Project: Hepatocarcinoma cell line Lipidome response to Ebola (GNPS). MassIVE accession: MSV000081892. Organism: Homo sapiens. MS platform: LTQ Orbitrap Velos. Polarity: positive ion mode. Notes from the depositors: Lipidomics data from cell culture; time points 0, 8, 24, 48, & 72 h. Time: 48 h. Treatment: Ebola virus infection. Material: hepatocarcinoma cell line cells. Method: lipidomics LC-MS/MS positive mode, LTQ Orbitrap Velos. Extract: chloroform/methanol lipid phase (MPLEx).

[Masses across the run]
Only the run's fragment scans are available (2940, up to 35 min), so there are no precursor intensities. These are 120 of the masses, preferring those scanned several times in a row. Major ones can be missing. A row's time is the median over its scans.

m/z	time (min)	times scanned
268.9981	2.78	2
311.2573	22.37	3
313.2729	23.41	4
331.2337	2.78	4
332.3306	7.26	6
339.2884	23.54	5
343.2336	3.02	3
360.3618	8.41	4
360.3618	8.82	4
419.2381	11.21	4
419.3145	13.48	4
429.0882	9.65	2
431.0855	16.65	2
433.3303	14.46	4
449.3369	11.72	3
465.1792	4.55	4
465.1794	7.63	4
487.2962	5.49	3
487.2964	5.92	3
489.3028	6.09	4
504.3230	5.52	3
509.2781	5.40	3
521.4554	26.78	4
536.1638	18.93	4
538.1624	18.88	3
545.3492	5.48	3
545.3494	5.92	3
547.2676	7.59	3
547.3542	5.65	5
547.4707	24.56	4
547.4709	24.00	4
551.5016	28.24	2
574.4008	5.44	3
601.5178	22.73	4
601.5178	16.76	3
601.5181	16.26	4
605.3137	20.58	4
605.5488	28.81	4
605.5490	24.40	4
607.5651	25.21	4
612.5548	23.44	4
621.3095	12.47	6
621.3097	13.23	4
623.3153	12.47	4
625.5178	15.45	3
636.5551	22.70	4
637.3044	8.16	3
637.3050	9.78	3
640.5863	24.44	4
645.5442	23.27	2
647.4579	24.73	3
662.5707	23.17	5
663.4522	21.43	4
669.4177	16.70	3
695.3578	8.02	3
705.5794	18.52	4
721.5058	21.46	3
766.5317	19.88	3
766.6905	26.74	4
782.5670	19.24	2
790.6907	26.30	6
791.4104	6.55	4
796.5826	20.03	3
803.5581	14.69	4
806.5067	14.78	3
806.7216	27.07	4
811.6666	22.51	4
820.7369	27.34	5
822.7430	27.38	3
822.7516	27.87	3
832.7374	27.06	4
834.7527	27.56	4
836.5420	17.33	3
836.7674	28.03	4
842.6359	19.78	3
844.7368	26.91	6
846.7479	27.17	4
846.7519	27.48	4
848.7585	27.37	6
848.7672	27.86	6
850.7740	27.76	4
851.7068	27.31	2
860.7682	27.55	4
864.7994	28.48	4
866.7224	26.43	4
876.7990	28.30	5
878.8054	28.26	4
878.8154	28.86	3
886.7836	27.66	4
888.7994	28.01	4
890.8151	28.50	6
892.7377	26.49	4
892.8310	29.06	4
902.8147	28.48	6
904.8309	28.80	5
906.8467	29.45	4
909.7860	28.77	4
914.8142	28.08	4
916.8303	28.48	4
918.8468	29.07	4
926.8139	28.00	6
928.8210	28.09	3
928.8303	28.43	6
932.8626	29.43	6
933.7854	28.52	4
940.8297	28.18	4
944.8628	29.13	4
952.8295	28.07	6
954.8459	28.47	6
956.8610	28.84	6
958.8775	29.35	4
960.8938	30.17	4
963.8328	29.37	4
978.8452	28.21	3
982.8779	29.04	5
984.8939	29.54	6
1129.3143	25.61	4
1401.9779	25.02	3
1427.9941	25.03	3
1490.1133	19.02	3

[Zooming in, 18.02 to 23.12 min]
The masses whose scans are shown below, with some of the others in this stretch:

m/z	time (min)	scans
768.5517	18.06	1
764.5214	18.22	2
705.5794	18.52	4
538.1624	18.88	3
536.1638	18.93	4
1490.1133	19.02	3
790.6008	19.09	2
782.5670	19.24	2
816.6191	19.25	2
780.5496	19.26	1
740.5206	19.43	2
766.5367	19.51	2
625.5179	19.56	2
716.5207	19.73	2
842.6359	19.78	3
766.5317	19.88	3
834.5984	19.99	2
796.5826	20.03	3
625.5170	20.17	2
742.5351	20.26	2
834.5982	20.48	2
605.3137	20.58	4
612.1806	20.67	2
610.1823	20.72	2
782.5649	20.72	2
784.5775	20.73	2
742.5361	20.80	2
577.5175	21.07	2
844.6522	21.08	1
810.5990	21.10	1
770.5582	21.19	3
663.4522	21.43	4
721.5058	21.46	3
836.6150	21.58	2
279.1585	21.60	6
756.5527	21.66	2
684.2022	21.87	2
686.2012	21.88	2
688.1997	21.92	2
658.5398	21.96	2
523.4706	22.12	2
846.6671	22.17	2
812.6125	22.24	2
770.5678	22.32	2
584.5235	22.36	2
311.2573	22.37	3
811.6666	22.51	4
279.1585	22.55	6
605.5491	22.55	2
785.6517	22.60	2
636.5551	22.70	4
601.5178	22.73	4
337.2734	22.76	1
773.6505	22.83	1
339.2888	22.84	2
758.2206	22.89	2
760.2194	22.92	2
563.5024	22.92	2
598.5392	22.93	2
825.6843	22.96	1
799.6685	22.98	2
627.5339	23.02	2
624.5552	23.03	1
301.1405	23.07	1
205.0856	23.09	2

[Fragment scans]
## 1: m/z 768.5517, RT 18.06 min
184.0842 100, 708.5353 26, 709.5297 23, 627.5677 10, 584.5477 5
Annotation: Ion formula probably C43H79NO8P+. A better scan would help confirm this.

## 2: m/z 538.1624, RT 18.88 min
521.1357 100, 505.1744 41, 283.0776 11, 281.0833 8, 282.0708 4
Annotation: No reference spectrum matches. Ranked ion formulas (unconfirmed): C25H30FNO9P+, score 0.34. Precursor loses NH3 to 521.1357.

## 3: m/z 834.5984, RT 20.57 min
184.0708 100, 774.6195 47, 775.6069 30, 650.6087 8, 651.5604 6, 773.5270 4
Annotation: Ion formula probably C48H85NO8P+.

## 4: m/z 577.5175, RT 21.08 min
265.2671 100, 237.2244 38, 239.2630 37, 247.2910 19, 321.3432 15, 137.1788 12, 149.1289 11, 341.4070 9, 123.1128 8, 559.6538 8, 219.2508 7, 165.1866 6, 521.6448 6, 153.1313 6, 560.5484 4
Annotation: Ion formula probably C37H69O4+.

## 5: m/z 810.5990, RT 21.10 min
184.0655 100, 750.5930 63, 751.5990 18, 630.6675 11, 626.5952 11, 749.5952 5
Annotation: Ion formula probably C46H85NO8P+.
Assigned peaks:
  m/z 750.5930 C45H83O6P+•

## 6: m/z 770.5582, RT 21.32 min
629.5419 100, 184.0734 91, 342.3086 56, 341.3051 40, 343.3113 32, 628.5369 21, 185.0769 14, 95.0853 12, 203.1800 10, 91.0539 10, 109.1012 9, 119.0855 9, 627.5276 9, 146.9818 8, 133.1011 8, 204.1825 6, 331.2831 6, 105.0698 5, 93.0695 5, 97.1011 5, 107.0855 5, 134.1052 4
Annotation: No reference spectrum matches. No formula scored well. Precursor loses C2H8NO4P to 629.5419. Fragments with one fitting formula: 133.1011 C10H13+, 119.0855 C9H11+, 109.1012 C8H13+, 105.0698 C8H9+, 95.0853 C7H11+, 91.0539 C7H7+.

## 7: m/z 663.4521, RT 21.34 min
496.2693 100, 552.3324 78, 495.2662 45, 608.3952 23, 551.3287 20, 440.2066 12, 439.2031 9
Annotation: Likely Tris(2,4-di-tert-butylphenyl)phosphate, CC(C)(C)c1ccc(OP(=O)(Oc2ccc(C(C)(C)C)cc2C(C)(C)C)Oc2ccc(C(C)(C)C)cc2C(C)(C)C)c(C(C)(C)C)c1 (C42H63O4P, [M+H]+).

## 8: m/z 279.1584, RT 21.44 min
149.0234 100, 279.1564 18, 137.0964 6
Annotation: [M+H]+ of C16H22O4; a weak lead is Dibutyl phthalate, CCCCOC(=O)c1ccccc1C(=O)OCCCC or something close to it. Class: Benzene and substituted derivatives. A better scan would help confirm this.
Assigned peaks:
  m/z 137.0964 C9H13O+
  m/z 149.0234 C8H5O3+
  m/z 279.1564 C16H23O4+ precursor

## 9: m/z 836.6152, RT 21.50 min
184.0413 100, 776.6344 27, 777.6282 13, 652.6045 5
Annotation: Ion formula probably C48H87NO8P+. A better scan would help confirm this. Much of the strong signal is not assigned to this ion.

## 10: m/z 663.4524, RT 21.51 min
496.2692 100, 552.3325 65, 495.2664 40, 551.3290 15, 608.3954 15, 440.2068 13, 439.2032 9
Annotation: Likely Tris(2,4-di-tert-butylphenyl)phosphate, CC(C)(C)c1ccc(OP(=O)(Oc2ccc(C(C)(C)C)cc2C(C)(C)C)Oc2ccc(C(C)(C)C)cc2C(C)(C)C)c(C(C)(C)C)c1 (C42H63O4P, [M+H]+).

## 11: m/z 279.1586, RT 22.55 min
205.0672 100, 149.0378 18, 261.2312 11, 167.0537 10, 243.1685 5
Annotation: The ion is C16H23O4+. A better scan would help confirm this. Much of the strong signal is not assigned to this ion.

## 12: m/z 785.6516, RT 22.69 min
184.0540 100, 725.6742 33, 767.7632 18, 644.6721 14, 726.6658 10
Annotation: Ion formula probably C45H90N2O6P+. Much of the strong signal is not assigned to this ion.

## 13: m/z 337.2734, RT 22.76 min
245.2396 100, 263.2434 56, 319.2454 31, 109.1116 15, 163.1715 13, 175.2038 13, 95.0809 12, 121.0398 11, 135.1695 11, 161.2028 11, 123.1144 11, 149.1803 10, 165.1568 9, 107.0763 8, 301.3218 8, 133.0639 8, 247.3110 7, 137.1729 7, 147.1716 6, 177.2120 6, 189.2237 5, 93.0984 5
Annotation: Ion formula probably C21H37O3+. A better scan would help confirm this. Much of the strong signal is not assigned to this ion.

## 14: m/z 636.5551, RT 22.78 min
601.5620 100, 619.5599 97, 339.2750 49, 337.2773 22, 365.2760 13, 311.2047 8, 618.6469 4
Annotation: Ion formula probably C39H74NO5+. Much of the strong signal is not assigned to this ion.

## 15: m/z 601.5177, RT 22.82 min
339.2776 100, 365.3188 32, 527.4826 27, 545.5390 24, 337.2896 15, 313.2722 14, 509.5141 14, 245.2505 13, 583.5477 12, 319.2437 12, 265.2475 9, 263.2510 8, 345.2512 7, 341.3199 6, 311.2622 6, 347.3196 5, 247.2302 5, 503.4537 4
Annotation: Ion formula probably C39H69O4+. Much of the strong signal is not assigned to this ion.

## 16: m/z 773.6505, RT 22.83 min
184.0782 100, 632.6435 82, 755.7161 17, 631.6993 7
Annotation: Ion formula probably C44H90N2O6P+. Much of the strong signal is not assigned to this ion.

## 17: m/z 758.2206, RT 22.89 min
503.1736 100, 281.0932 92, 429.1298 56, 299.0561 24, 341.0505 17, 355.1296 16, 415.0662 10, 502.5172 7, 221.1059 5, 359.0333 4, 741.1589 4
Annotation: Likely siloxane background ion. A better scan would help confirm this.

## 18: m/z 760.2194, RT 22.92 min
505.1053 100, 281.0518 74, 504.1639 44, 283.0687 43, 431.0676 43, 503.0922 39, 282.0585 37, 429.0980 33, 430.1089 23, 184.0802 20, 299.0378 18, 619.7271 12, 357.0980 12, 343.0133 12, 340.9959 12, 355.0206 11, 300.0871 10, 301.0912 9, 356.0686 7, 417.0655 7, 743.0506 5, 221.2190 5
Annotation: Likely siloxane background ion. A better scan would help confirm this.

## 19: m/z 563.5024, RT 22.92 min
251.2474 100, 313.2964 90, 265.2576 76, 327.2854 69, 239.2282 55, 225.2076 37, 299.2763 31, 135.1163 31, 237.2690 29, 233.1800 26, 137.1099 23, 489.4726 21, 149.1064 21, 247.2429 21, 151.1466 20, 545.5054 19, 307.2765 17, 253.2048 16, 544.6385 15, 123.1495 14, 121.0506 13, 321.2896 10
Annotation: Ion formula probably C36H67O4+.

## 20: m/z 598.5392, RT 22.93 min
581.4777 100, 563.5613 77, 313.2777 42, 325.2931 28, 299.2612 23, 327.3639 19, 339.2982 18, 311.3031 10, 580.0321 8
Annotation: Ion formula probably C36H72NO5+. Much of the strong signal is not assigned to this ion.

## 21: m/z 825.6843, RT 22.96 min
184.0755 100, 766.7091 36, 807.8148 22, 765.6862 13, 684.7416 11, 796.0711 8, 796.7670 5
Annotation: Tentatively the lipid SM 43:3;O2 (C48H93N2O6P, [M+H]+). A better scan would help confirm this.
Assigned peaks:
  m/z 184.0755 C12H10NO+

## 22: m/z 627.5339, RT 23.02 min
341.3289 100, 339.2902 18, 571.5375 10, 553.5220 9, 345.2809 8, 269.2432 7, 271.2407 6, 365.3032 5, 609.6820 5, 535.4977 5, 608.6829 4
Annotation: The ion is C41H71O4+. A better scan would help confirm this. Much of the strong signal is not assigned to this ion.

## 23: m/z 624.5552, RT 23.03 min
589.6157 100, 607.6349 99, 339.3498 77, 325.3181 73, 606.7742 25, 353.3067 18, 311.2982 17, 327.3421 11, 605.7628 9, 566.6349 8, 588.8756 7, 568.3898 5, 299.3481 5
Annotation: Ion formula probably C38H74NO5+. Much of the strong signal is not assigned to this ion.

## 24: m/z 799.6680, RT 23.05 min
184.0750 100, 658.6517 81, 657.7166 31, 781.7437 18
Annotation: Ion formula probably C46H92N2O6P+. A better scan would help confirm this.
Assigned peaks:
  m/z 184.0750 C12H10NO+
  m/z 658.6517 C44H84NO2+

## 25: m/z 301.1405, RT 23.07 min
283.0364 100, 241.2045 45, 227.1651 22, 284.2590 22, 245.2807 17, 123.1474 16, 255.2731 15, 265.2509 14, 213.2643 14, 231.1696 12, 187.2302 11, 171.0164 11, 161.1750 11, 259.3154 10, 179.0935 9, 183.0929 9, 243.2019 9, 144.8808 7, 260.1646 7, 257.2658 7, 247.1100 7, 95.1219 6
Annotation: The ion is C16H22NaO4+. Another ion of the same compound would help confirm this. Much of the strong signal is not assigned to this ion.

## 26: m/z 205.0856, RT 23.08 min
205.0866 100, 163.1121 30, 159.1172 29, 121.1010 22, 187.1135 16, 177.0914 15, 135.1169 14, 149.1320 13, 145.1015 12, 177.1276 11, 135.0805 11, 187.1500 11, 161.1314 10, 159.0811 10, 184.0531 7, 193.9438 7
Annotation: The ion is C12H13O3+. A better scan would help confirm this.

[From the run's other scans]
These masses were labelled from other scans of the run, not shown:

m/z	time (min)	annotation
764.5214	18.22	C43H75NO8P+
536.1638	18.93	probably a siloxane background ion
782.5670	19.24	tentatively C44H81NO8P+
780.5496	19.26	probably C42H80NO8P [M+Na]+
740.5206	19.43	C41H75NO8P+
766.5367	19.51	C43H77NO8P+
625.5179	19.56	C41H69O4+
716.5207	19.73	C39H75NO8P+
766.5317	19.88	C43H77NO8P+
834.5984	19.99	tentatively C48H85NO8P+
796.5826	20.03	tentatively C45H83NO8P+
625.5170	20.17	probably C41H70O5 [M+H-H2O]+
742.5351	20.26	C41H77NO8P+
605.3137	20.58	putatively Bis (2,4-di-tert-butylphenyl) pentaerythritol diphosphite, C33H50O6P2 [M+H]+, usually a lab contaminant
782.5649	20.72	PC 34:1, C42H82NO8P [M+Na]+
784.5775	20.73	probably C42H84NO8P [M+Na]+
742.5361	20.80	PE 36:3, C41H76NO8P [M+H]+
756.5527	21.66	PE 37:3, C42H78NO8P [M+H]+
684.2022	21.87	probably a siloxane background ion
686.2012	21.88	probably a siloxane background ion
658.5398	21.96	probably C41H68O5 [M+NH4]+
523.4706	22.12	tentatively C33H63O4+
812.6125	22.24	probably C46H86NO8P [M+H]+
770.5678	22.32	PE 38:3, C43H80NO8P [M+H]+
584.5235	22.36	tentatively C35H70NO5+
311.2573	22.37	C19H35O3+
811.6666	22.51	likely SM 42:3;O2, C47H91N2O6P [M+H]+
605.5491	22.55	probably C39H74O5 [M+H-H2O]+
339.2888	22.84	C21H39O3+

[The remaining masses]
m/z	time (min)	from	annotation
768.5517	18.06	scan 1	tentatively C43H79NO8P+
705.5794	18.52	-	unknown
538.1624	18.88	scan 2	unknown
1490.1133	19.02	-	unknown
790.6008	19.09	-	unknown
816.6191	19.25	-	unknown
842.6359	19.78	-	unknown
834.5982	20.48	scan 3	tentatively C48H85NO8P+
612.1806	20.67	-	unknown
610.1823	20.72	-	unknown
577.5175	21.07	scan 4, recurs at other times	tentatively C37H69O4+ (perhaps background, or a peak's tail)
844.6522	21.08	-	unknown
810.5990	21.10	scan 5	tentatively C46H85NO8P+
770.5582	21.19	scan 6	unknown
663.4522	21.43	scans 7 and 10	likely Tris(2,4-di-tert-butylphenyl)phosphate, C42H63O4P [M+H]+, usually a lab contaminant
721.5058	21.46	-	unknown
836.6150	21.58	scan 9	tentatively C48H87NO8P+ (the spectrum may be mixed)
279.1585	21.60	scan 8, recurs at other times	tentatively Dibutyl phthalate or an isomer, C16H22O4 [M+H]+, usually a lab contaminant (perhaps background, or a peak's tail)
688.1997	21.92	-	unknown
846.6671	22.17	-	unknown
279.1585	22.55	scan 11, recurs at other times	probably C16H23O4+ (the spectrum may be mixed) (perhaps background, or a peak's tail)
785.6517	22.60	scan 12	tentatively C45H90N2O6P+ (the spectrum may be mixed)
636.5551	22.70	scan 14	tentatively C39H74NO5+ (the spectrum may be mixed)
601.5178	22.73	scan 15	tentatively C39H69O4+ (the spectrum may be mixed)
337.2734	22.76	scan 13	tentatively C21H37O3+ (the spectrum may be mixed)
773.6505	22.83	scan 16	tentatively C44H90N2O6P+ (the spectrum may be mixed)
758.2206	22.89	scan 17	probably a siloxane background ion
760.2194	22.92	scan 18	probably a siloxane background ion
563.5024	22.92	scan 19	tentatively C36H67O4+
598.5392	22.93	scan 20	tentatively C36H72NO5+ (the spectrum may be mixed)
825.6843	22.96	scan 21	tentatively SM 43:3;O2, C48H93N2O6P [M+H]+
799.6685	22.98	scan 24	tentatively C46H92N2O6P+
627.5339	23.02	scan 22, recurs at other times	probably C41H71O4+ (the spectrum may be mixed) (perhaps background, or a peak's tail)
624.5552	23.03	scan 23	tentatively C38H74NO5+ (the spectrum may be mixed)
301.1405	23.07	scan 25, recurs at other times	probably C16H22NaO4+ (the spectrum may be mixed) (perhaps background, or a peak's tail)
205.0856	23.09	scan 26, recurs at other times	probably C12H13O3+ (perhaps background, or a peak's tail)